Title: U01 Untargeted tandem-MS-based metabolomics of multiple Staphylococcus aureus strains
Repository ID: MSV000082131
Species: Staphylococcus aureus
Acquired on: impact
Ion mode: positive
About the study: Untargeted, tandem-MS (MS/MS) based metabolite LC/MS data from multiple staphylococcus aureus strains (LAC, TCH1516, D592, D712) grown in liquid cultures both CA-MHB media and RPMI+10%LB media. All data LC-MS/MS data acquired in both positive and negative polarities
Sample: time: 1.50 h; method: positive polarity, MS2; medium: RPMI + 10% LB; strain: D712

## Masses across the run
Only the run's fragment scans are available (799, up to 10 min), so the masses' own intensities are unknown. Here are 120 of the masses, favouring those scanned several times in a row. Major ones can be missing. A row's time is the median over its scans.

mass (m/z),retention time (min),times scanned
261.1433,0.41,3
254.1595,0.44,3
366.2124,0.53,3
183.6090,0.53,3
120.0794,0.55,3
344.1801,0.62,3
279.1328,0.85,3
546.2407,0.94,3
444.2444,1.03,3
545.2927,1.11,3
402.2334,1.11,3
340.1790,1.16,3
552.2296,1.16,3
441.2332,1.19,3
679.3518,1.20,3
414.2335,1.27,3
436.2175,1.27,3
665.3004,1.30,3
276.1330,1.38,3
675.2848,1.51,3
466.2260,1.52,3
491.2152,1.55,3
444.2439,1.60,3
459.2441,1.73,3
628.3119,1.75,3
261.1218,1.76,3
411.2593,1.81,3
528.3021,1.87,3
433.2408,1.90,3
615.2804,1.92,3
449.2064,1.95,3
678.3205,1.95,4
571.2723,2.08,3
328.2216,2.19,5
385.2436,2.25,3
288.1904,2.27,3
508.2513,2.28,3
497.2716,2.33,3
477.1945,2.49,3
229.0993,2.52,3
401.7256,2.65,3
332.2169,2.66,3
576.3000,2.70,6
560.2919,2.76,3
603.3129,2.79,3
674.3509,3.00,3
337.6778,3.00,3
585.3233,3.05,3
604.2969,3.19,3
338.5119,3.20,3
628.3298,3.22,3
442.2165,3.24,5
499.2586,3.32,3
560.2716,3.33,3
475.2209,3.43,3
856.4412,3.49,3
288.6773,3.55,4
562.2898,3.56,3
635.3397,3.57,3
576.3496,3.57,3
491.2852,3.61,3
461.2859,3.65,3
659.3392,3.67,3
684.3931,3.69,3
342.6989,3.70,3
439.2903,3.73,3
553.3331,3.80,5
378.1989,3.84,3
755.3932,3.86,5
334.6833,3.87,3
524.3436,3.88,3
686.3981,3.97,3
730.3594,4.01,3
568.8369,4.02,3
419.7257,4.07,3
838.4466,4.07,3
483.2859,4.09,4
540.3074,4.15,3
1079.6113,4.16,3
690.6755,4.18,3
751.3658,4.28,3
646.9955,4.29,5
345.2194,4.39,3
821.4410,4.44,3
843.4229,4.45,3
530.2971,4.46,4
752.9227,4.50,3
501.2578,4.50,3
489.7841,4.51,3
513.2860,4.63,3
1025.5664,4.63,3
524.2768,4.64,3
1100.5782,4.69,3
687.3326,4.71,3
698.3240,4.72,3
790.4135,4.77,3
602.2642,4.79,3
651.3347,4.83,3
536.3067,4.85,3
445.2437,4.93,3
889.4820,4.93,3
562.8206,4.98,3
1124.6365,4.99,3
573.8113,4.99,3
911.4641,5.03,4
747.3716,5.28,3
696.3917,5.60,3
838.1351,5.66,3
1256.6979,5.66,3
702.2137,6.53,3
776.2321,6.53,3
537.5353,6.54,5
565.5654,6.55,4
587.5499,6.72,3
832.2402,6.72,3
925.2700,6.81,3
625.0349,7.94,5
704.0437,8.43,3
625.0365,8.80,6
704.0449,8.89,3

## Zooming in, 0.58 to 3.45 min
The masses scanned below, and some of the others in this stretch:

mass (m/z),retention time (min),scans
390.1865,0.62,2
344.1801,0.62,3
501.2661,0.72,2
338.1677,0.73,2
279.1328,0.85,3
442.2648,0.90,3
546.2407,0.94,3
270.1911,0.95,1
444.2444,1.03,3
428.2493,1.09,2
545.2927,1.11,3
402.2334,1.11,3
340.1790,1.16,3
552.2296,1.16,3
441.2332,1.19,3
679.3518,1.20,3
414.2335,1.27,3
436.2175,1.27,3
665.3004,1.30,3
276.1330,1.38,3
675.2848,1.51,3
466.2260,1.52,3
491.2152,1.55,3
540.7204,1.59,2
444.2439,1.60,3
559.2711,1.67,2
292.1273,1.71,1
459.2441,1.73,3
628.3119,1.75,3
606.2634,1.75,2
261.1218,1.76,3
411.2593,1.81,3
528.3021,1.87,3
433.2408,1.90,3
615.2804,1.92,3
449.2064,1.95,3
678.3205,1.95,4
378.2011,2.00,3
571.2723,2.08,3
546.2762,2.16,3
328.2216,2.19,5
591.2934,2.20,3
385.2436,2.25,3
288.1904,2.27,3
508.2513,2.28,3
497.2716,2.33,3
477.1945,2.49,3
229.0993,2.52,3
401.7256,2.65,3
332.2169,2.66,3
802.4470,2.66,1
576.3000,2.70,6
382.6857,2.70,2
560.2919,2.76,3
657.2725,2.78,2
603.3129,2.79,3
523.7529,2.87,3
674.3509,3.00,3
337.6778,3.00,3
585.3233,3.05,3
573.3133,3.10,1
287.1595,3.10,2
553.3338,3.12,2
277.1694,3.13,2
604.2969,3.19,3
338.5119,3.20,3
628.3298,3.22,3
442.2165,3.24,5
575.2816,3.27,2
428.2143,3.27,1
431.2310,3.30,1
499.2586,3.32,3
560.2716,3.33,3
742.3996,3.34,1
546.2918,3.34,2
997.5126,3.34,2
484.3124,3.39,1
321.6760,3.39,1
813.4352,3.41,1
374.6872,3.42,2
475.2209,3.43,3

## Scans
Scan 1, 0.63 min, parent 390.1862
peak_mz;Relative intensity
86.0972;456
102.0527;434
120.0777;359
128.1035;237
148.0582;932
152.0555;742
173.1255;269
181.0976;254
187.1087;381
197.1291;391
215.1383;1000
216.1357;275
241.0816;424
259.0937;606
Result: C16H28N3O8+; most likely C16H27N3O8 as [M+H]+. No structure assigned.
Assigned peaks:
241.0816: C10H13N2O5+
216.1357: C14H18NO+
215.1383: C10H19N2O3+
197.1291: C10H17N2O2+
181.0976: C9H13N2O2+
152.0555: C4H10NO5+
86.0972: C5H12N+
Chance of each structure for C16H27N3O8 [M+H]+:
0.07 Leu-Glu-Glu, CC(C)CC(N)C(=O)NC(CCC(=O)O)C(=O)NC(CCC(=O)O)C(=O)O
0.05 Ile-Glu-Glu, CCC(C)C(N)C(=O)NC(CCC(=O)O)C(=O)NC(CCC(=O)O)C(=O)O
0.88 other

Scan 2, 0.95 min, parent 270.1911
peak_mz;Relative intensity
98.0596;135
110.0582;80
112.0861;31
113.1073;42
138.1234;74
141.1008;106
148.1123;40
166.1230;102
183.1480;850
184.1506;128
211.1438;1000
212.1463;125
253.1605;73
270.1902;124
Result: C12H24N5O2+; most likely C12H23N5O2 as [M+H]+. No structure assigned.
Assigned peaks:
270.1902: C12H24N5O2+ precursor
211.1438: C11H19N2O2+ (loss of CH5N3)
183.1480: C10H19N2O+ (loss of C2H5N3O)
166.1230: C10H16NO+
141.1008: C7H13N2O+
113.1073: C6H13N2+
98.0596: C5H8NO+
Chance of each structure for C12H23N5O2 [M+H]+:
0.44 cyclo(L-Leu-Arg), CC(C)CC1NC(=O)C(CCCNC(=N)N)NC1=O
0.07 CCC(C)C1NC(=O)C(CCCNC(=N)N)NC1=O (in silico)
0.49 other

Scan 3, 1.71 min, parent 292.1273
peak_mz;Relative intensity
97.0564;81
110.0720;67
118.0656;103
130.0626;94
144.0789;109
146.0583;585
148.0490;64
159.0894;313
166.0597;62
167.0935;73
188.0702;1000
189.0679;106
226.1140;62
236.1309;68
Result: Tentatively NC(CO)C(=O)NC(Cc1c[nH]c2ccccc12)C(=O)O or a related isomer (C14H17N3O4, [M+H]+). Class: Carboxylic acids and derivatives.
Assigned peaks:
188.0702: C11H10NO2+
166.0597: C7H8N3O2+
148.0490: C7H6N3O+
146.0583: C9H8NO+
144.0789: C10H10N+
118.0656: C8H8N+

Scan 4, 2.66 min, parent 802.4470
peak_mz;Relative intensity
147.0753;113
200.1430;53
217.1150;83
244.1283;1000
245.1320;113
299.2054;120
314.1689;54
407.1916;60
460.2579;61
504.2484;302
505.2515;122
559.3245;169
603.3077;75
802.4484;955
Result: C38H60N9O10+; most likely C38H59N9O10 as [M+H]+. No structure assigned. Class: Carboxylic acids and derivatives.
Assigned peaks:
802.4484: C38H60N9O10+ precursor
299.2054: C14H27N4O3+
200.1430: C14H18N+
147.0753: C5H11N2O3+
Chance of each structure for C38H59N9O10 [M+H]+:
0.52 CC(NC(=O)C(N)CCCCN)C(=O)NC(C(=O)N1CCCC1C(=O)NC(Cc1ccc(O)cc1)C(=O)N1CCCC1C(=O)NC(CCC(N)=O)C(=O)O)C(C)C
0.04 CC(N)C(=O)NC(CCCCN)C(=O)NC(C(=O)N1CCCC1C(=O)NC(Cc1ccc(O)cc1)C(=O)N1CCCC1C(=O)NC(CCC(N)=O)C(=O)O)C(C)C (in silico)
0.44 other

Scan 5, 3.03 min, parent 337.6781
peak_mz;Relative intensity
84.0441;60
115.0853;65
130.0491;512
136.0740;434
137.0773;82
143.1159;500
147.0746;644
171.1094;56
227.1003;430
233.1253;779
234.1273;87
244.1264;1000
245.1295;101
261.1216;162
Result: Fragments with one fitting formula: 130.0491 C5H8NO3+, 115.0853 C5H11N2O+, 84.0441 C4H6NO+. No confident formula. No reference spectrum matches.

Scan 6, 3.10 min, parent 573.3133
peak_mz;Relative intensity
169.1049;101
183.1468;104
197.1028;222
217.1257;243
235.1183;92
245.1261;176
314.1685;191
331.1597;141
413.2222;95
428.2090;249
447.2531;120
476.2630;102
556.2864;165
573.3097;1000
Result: C27H41N8O6+; most likely C27H40N8O6 as [M+H]+. No structure assigned.
Assigned peaks:
573.3097: C27H41N8O6+ precursor
556.2864: C27H38N7O6+ (loss of NH3)
428.2090: C25H26N5O2+
413.2222: C16H29N8O5+
197.1028: C8H13N4O2+

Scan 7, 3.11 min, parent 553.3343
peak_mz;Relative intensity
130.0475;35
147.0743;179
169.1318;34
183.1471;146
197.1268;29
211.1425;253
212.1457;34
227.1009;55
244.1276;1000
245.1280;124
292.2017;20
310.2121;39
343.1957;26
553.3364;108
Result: Tentatively CC(C)CC(N)C(=O)N1CCCC1C(=O)NC(C(=O)N1CCCC1C(=O)NC(CCC(N)=O)C(=O)O)C(C)C or a related isomer (C26H44N6O7, [M+H]+).
Assigned peaks:
553.3364: C26H45N6O7+ precursor
244.1276: C10H18N3O4+
211.1425: C11H19N2O2+

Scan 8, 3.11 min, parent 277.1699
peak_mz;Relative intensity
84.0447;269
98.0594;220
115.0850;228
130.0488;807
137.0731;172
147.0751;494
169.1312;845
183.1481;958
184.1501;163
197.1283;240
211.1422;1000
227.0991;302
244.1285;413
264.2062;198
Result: Fragments with one fitting formula: 115.0850 C5H11N2O+, 84.0447 C4H6NO+. Commonly read as 84.0447 (glutamate or glutamine fragment), though other structures fit. No confident formula. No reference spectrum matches.

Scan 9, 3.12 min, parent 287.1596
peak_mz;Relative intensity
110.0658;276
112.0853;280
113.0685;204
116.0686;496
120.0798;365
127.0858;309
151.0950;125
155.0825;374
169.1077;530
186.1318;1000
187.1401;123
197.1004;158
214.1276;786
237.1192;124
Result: Fragments with one fitting formula: 116.0686 C5H10NO2+. No confident formula. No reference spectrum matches.

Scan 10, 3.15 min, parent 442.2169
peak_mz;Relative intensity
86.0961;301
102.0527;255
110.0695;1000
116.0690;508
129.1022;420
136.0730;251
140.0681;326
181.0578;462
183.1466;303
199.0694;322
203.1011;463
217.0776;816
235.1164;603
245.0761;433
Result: Fragments with one fitting formula: 116.0690 C5H10NO2+, 86.0961 C5H12N+. Commonly read as 86.0961 (leucine or isoleucine immonium), though other structures fit. No confident formula. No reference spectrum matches.

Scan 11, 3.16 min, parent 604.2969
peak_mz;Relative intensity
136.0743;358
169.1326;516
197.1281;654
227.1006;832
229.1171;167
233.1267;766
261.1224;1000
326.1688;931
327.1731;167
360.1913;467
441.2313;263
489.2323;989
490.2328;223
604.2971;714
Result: Likely beta-casochemotide-1, CC(C)C(NC(=O)C1CCCN1C(=O)C(N)Cc1ccc(O)cc1)C(=O)NC(CCC(=O)O)C(=O)N1CCCC1C(=O)O or a close isomer (C29H41N5O9, [M+H]+).
Assigned peaks:
604.2971: C29H42N5O9+ precursor
489.2323: C24H33N4O7+
441.2313: C20H33N4O7+
326.1688: C15H24N3O5+
261.1224: C14H17N2O3+
233.1267: C13H17N2O2+
229.1171: C10H17N2O4+
227.1006: C10H15N2O4+
197.1281: C10H17N2O2+
169.1326: C9H17N2O+
136.0743: C8H10NO+

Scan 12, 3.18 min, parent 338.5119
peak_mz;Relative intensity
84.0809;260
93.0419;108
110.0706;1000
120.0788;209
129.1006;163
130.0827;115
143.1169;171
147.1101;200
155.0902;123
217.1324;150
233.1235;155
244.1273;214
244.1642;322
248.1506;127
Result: Fragments with one fitting formula: 84.0809 C5H10N+. Commonly read as 84.0809 (lysine or pipecolate immonium), though other structures fit. No confident formula. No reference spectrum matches.

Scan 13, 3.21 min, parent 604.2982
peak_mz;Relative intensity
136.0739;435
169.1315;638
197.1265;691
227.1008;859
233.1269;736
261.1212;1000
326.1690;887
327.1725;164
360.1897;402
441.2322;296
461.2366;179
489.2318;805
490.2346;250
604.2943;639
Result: Likely beta-casochemotide-1, CC(C)C(NC(=O)C1CCCN1C(=O)C(N)Cc1ccc(O)cc1)C(=O)NC(CCC(=O)O)C(=O)N1CCCC1C(=O)O or a close isomer (C29H41N5O9, [M+H]+).
Assigned peaks:
604.2943: C29H42N5O9+ precursor
489.2318: C24H33N4O7+
461.2366: C23H33N4O6+
441.2322: C20H33N4O7+
360.1897: C19H26N3O4+
326.1690: C15H24N3O5+
261.1212: C14H17N2O3+
233.1269: C13H17N2O2+
227.1008: C10H15N2O4+
197.1265: C10H17N2O2+

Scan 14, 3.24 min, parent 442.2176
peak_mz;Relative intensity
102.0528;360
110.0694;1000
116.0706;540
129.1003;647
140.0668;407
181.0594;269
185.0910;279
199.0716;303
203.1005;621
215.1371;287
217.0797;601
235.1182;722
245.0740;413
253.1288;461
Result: Fragments with one fitting formula: 116.0706 C5H10NO2+. Tentative formulas, best first: C20H32N3O8+ 0.11. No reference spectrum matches.

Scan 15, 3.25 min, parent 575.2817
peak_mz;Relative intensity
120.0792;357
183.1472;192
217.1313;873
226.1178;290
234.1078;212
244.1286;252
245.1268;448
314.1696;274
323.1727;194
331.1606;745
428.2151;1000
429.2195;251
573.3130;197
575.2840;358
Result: Tentatively NC(=O)CCC(NC(=O)C1CCCN1C(=O)C1CCCN1C(=O)C(N)Cc1ccccc1)C(=O)NC(CO)C(=O)O or a related isomer (C27H38N6O8, [M+H]+).
Assigned peaks:
575.2840: C27H39N6O8+ precursor
331.1606: C13H23N4O6+
323.1727: C20H23N2O2+
314.1696: C14H24N3O5+
245.1268: C14H17N2O2+
244.1286: C10H18N3O4+
234.1078: C8H16N3O5+
226.1178: C10H16N3O3+
217.1313: C13H17N2O+
120.0792: C8H10N+
Chance of each structure for C27H38N6O8 [M+H]+:
0.43 NC(=O)CCC(NC(=O)C1CCCN1C(=O)C1CCCN1C(=O)C(N)Cc1ccccc1)C(=O)NC(CO)C(=O)O
0.57 other

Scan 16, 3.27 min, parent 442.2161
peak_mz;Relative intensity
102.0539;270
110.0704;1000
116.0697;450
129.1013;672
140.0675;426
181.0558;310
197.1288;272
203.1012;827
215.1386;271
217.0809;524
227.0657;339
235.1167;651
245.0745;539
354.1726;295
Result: Fragments with one fitting formula: 116.0697 C5H10NO2+, 102.0539 C4H8NO2+. No confident formula. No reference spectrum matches.

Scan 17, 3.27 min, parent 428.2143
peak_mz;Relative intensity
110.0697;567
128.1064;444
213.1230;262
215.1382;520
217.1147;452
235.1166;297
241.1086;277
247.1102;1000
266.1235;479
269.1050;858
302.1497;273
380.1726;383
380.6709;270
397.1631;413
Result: No confident formula. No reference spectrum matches.

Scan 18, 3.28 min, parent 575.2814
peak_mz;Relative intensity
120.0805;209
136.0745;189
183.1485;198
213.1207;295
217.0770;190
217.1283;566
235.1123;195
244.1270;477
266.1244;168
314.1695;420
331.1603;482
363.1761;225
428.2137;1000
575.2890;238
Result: C27H39N6O8+; most likely C27H38N6O8 as [M+H]+. No structure assigned.
Assigned peaks:
331.1603: C13H23N4O6+
314.1695: C14H24N3O5+
244.1270: C10H18N3O4+
217.1283: C8H17N4O3+
183.1485: C10H19N2O+
136.0745: C8H10NO+
120.0805: C8H10N+
Chance of each structure for C27H38N6O8 [M+H]+:
0.17 NC(=O)CCC(NC(=O)C1CCCN1C(=O)C1CCCN1C(=O)C(N)Cc1ccccc1)C(=O)NC(CO)C(=O)O
0.83 other

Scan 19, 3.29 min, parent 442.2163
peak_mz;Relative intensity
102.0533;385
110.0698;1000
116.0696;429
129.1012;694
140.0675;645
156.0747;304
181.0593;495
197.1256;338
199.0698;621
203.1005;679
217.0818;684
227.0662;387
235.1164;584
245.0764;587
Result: Fragments with one fitting formula: 116.0696 C5H10NO2+, 102.0533 C4H8NO2+. No confident formula. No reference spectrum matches.

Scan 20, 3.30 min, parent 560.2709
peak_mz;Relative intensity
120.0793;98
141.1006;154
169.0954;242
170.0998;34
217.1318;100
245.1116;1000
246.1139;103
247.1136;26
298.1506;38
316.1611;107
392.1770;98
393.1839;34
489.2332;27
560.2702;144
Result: Likely CC(N)C(=O)N1CCCC1C(=O)NC(Cc1ccccc1)C(=O)N1CCCC1C(=O)NC(CCC(=O)O)C(=O)O or a close isomer (C27H37N5O8, [M+H]+).
Assigned peaks:
560.2702: C27H38N5O8+ precursor
316.1611: C12H22N5O5+
245.1116: C10H17N2O5+
217.1318: C13H17N2O+
169.0954: C8H13N2O2+
141.1006: C7H13N2O+
120.0793: C8H10N+

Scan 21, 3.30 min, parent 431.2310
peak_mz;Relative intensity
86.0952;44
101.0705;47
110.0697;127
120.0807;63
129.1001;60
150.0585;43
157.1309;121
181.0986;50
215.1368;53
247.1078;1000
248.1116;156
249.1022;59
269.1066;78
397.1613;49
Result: C19H35N4O5S+; most likely C19H34N4O5S as [M+H]+. No structure assigned.
Assigned peaks:
247.1078: C10H19N2O3S+
215.1368: C10H19N2O3+
181.0986: C6H17N2O2S+
150.0585: C5H12NO2S+
120.0807: C8H10N+
110.0697: C5H8N3+
101.0705: C4H9N2O+
86.0952: C5H12N+
Chance of each structure for C19H34N4O5S [M+H]+:
0.18 CCC(C)C(NC(=O)C(C)N)C(=O)N1CCCC1C(=O)NC(CCSC)C(=O)O
0.08 CSCCC(NC(=O)C1CCCN1C(=O)C(CC(C)C)NC(=O)C(C)N)C(=O)O
0.74 other

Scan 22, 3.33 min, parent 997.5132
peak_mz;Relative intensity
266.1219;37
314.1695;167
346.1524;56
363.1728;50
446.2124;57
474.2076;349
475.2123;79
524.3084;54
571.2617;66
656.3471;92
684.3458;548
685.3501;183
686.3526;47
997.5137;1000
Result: C46H69N12O13+; most likely C46H68N12O13 as [M+H]+. No structure assigned.
Chance of each structure for C46H68N12O13 [M+H]+:
0.08 CC(C)CC(NC(=O)C1CCCN1C(=O)C(CCC(N)=O)NC(=O)C(Cc1cnc[nH]1)NC(=O)C1CCCN1C(=O)C1CCC(=O)N1)C(=O)N1CCCC1C(=O)N1CCCC1C(=O)NC(C(=O)O)C(C)O (in silico)
0.03 CCC(C)C(NC(=O)C1CCCN1C(=O)C(CCC(N)=O)NC(=O)C(Cc1cnc[nH]1)NC(=O)C1CCCN1C(=O)C1CCC(=O)N1)C(=O)N1CCCC1C(=O)N1CCCC1C(=O)NC(C(=O)O)C(C)O (in silico)
0.89 other

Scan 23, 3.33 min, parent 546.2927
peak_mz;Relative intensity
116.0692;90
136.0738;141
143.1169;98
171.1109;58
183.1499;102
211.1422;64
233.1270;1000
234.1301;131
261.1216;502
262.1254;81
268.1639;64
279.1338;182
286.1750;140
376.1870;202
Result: Tentatively CC(N)C(=O)NC(C(=O)N1CCCC1C(=O)NC(Cc1ccc(O)cc1)C(=O)N1CCCC1C(=O)O)C(C)C or a related isomer (C27H39N5O7, [M+H]+).
Assigned peaks:
286.1750: C13H24N3O4+
279.1338: C14H19N2O4+
268.1639: C13H22N3O3+
261.1216: C14H17N2O3+
233.1270: C13H17N2O2+
211.1422: C11H19N2O2+
183.1499: C10H19N2O+
143.1169: C7H15N2O+
116.0692: C5H10NO2+

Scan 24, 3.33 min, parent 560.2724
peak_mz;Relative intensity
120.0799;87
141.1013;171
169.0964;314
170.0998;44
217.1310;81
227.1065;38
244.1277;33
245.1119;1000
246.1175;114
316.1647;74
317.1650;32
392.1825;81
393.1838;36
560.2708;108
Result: Likely CC(N)C(=O)N1CCCC1C(=O)NC(Cc1ccccc1)C(=O)N1CCCC1C(=O)NC(CCC(=O)O)C(=O)O or a close isomer (C27H37N5O8, [M+H]+). Class: Polypeptides.
Assigned peaks:
560.2708: C27H38N5O8+ precursor
316.1647: C17H22N3O3+
245.1119: C10H17N2O5+
169.0964: C8H13N2O2+
141.1013: C7H13N2O+
120.0799: C8H10N+

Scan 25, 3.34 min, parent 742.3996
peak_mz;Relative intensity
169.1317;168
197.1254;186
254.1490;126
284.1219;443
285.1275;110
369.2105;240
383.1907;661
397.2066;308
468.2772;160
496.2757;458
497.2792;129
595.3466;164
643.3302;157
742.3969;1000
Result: Tentatively CCC(C)C(NC(=O)C(CCC(=O)O)NC(=O)CNC(=O)C1CCCN1C(=O)C(N)C(C)C)C(=O)NC(C(=O)NC(CCC(=O)O)C(=O)O)C(C)C or a related isomer (C33H55N7O12, [M+H]+).
Assigned peaks:
742.3969: C33H56N7O12+ precursor
643.3302: C28H47N6O11+ (loss of C5H9NO)
254.1490: C12H20N3O3+
169.1317: C9H17N2O+

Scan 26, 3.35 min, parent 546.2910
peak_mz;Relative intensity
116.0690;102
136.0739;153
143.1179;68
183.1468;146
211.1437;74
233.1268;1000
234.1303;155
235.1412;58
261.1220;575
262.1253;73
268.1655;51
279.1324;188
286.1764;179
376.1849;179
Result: Tentatively CC(N)C(=O)NC(C(=O)N1CCCC1C(=O)NC(Cc1ccc(O)cc1)C(=O)N1CCCC1C(=O)O)C(C)C or a related isomer (C27H39N5O7, [M+H]+).
Assigned peaks:
376.1849: C19H26N3O5+
279.1324: C14H19N2O4+
261.1220: C14H17N2O3+
233.1268: C13H17N2O2+
211.1437: C11H19N2O2+
143.1179: C7H15N2O+

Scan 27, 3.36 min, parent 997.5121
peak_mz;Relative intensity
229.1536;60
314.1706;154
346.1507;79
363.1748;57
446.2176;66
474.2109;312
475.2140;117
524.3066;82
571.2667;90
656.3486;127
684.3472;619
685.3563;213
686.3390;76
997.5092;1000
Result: C46H69N12O13+; most likely C46H68N12O13 as [M+H]+. No structure assigned.
Assigned peaks:
997.5092: C46H69N12O13+ precursor
229.1536: C11H21N2O3+
Chance of each structure for C46H68N12O13 [M+H]+:
0.08 CC(C)CC(NC(=O)C1CCCN1C(=O)C(CCC(N)=O)NC(=O)C(Cc1cnc[nH]1)NC(=O)C1CCCN1C(=O)C1CCC(=O)N1)C(=O)N1CCCC1C(=O)N1CCCC1C(=O)NC(C(=O)O)C(C)O (in silico)
0.03 CCC(C)C(NC(=O)C1CCCN1C(=O)C(CCC(N)=O)NC(=O)C(Cc1cnc[nH]1)NC(=O)C1CCCN1C(=O)C1CCC(=O)N1)C(=O)N1CCCC1C(=O)N1CCCC1C(=O)NC(C(=O)O)C(C)O (in silico)
0.89 other

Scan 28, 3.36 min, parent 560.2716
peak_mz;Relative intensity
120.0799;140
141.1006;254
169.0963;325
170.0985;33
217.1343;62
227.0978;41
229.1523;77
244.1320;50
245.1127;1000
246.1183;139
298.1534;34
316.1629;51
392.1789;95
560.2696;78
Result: Likely CC(N)C(=O)N1CCCC1C(=O)NC(Cc1ccccc1)C(=O)N1CCCC1C(=O)NC(CCC(=O)O)C(=O)O or a close isomer (C27H37N5O8, [M+H]+).
Assigned peaks:
560.2696: C27H38N5O8+ precursor
316.1629: C17H22N3O3+
245.1127: C10H17N2O5+
244.1320: C15H18NO2+
229.1523: C11H21N2O3+
227.0978: C5H15N4O6+
217.1343: C13H17N2O+
169.0963: C8H13N2O2+
141.1006: C7H13N2O+
120.0799: C8H10N+

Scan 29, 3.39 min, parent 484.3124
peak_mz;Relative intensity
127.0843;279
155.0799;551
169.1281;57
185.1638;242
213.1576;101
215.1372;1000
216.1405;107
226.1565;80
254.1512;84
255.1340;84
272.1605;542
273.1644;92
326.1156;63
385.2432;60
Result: Tentatively CC(C)CC(NC(=O)C(N)C(C)C)C(=O)NCC(=O)N1CCCC1C(=O)NC(C(=O)O)C(C)C or a related isomer (C23H41N5O6, [M+H]+).
Assigned peaks:
385.2432: C18H33N4O5+ (loss of C5H9NO)
255.1340: C12H19N2O4+
226.1565: C16H20N+
215.1372: C10H19N2O3+
213.1576: C11H21N2O2+
185.1638: C10H21N2O+
155.0799: C7H11N2O2+
Chance of each structure for C23H41N5O6 [M+H]+:
0.20 CC(C)CC(NC(=O)C(N)C(C)C)C(=O)NCC(=O)N1CCCC1C(=O)NC(C(=O)O)C(C)C
0.04 CCC(C)C(NC(=O)C(N)C(C)C)C(=O)NCC(=O)N1CCCC1C(=O)NC(C(=O)O)C(C)C (in silico)
0.03 CCC(C)C(N)C(=O)NC(C(=O)NCC(=O)N1CCCC1C(=O)NC(C(=O)O)C(C)C)C(C)C (in silico)
0.73 other

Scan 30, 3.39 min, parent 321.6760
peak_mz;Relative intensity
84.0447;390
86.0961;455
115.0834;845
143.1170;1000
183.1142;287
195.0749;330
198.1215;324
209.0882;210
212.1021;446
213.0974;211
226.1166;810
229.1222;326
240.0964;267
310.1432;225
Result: Fragments with one fitting formula: 86.0961 C5H12N+, 84.0447 C4H6NO+. Commonly read as 86.0961 (leucine or isoleucine immonium), 84.0447 (glutamate or glutamine fragment), though other structures fit. No confident formula. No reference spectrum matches.

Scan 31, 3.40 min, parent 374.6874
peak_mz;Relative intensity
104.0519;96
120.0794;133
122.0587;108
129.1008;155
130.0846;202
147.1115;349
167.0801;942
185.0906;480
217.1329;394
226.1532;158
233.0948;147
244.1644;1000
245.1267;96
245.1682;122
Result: Fragments with one fitting formula: 147.1115 C6H15N2O2+. No confident formula. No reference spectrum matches.

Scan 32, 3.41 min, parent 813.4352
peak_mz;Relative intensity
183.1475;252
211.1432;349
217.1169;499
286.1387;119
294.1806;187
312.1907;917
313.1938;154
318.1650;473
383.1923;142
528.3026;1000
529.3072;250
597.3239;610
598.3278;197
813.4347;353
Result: C36H61N8O13+; most likely C36H60N8O13 as [M+H]+. No structure assigned.
Assigned peaks:
813.4347: C36H61N8O13+ precursor
294.1806: C15H24N3O3+
211.1432: C11H19N2O2+
183.1475: C10H19N2O+

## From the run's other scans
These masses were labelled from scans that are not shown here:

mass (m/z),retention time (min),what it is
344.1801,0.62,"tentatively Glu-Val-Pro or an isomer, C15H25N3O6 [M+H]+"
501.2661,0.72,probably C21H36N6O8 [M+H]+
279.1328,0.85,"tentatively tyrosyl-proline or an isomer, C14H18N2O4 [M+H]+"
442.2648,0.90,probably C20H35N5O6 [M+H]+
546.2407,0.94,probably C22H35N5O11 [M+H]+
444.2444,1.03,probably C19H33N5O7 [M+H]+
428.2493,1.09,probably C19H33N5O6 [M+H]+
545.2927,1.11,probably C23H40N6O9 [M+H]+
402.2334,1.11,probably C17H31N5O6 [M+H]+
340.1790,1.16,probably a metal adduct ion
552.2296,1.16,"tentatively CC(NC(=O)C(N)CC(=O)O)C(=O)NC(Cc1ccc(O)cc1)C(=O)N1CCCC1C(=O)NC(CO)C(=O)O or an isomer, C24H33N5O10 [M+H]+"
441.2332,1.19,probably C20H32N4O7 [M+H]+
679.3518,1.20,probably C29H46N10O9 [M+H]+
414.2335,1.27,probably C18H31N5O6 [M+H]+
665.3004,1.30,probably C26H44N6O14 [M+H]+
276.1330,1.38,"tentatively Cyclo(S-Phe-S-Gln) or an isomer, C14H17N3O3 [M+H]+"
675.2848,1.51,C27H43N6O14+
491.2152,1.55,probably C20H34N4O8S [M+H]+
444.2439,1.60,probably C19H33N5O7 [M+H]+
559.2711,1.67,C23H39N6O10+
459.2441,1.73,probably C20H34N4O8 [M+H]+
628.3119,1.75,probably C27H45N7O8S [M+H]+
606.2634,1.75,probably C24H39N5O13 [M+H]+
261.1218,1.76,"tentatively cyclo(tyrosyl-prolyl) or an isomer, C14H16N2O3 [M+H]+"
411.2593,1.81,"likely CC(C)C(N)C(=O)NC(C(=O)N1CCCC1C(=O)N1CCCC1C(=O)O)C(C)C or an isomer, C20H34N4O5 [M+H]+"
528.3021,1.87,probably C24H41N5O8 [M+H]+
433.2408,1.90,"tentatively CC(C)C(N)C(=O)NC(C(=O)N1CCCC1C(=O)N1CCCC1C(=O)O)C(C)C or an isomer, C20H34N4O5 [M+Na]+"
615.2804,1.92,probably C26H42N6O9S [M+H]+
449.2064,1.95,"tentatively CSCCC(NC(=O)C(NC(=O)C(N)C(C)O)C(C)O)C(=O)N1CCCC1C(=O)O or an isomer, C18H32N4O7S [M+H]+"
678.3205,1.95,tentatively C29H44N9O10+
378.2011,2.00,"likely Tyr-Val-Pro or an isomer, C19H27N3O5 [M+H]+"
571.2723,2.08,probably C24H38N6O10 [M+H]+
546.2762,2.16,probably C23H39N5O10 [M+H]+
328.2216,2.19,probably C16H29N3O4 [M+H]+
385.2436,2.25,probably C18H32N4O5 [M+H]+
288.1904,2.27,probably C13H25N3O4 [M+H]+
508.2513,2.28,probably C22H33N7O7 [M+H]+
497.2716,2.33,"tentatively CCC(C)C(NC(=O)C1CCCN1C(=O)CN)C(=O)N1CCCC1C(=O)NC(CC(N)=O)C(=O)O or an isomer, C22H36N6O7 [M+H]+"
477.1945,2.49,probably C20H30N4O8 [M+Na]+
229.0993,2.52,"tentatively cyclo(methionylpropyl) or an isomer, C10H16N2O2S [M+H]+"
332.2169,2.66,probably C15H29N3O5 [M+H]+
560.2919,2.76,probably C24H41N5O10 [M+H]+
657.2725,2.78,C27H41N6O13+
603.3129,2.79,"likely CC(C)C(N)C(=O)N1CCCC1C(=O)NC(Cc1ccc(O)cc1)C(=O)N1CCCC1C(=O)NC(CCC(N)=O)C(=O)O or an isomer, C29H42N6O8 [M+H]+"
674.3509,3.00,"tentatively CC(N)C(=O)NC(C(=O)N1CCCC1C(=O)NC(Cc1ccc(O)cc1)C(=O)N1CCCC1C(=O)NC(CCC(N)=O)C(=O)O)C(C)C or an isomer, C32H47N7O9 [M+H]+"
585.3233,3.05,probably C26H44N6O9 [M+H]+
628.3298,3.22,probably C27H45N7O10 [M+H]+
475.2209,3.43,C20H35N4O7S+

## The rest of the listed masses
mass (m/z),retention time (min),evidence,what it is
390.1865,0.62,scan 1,probably C16H27N3O8 [M+H]+
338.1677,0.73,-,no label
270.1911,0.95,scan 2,probably C12H23N5O2 [M+H]+
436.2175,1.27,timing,probably [M+Na]+ of the molecule that gives 414.2335 (C18H31N5O6)
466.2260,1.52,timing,probably [M+Na]+ of the molecule that gives 444.2439 (C19H33N5O7)
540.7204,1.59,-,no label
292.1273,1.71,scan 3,"tentatively NC(CO)C(=O)NC(Cc1c[nH]c2ccccc12)C(=O)O or an isomer, C14H17N3O4 [M+H]+"
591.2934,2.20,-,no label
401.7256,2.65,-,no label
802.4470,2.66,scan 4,probably C38H59N9O10 [M+H]+
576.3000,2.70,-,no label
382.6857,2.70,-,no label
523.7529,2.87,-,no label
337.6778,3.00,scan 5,no label
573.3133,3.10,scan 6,probably C27H40N8O6 [M+H]+
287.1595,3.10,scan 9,no label
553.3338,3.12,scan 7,"tentatively CC(C)CC(N)C(=O)N1CCCC1C(=O)NC(C(=O)N1CCCC1C(=O)NC(CCC(N)=O)C(=O)O)C(C)C or an isomer, C26H44N6O7 [M+H]+"
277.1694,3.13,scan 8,no label
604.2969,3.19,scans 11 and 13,"likely beta-casochemotide-1 or an isomer, C29H41N5O9 [M+H]+"
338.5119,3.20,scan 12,no label
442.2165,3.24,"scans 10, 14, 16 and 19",no label
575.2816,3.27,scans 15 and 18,"tentatively NC(=O)CCC(NC(=O)C1CCCN1C(=O)C1CCCN1C(=O)C(N)Cc1ccccc1)C(=O)NC(CO)C(=O)O or an isomer, C27H38N6O8 [M+H]+"
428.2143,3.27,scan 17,no label
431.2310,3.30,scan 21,probably C19H34N4O5S [M+H]+
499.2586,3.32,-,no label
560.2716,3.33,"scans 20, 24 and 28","likely CC(N)C(=O)N1CCCC1C(=O)NC(Cc1ccccc1)C(=O)N1CCCC1C(=O)NC(CCC(=O)O)C(=O)O or an isomer, C27H37N5O8 [M+H]+"
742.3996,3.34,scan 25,"tentatively CCC(C)C(NC(=O)C(CCC(=O)O)NC(=O)CNC(=O)C1CCCN1C(=O)C(N)C(C)C)C(=O)NC(C(=O)NC(CCC(=O)O)C(=O)O)C(C)C or an isomer, C33H55N7O12 [M+H]+"
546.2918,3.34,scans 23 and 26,"tentatively CC(N)C(=O)NC(C(=O)N1CCCC1C(=O)NC(Cc1ccc(O)cc1)C(=O)N1CCCC1C(=O)O)C(C)C or an isomer, C27H39N5O7 [M+H]+"
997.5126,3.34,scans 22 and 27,probably C46H68N12O13 [M+H]+
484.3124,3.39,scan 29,"tentatively CC(C)CC(NC(=O)C(N)C(C)C)C(=O)NCC(=O)N1CCCC1C(=O)NC(C(=O)O)C(C)C or an isomer, C23H41N5O6 [M+H]+"
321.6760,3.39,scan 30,no label
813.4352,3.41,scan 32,probably C36H60N8O13 [M+H]+
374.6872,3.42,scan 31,no label

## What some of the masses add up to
- At 1.27 min, 2 masses probably come from one molecule, C18H31N5O6: 414.2335 [M+H]+ and 436.2175 [M+Na]+.
- At 1.60 min, 2 masses probably come from one molecule, C19H33N5O7: 444.2439 [M+H]+ and 466.2260 [M+Na]+.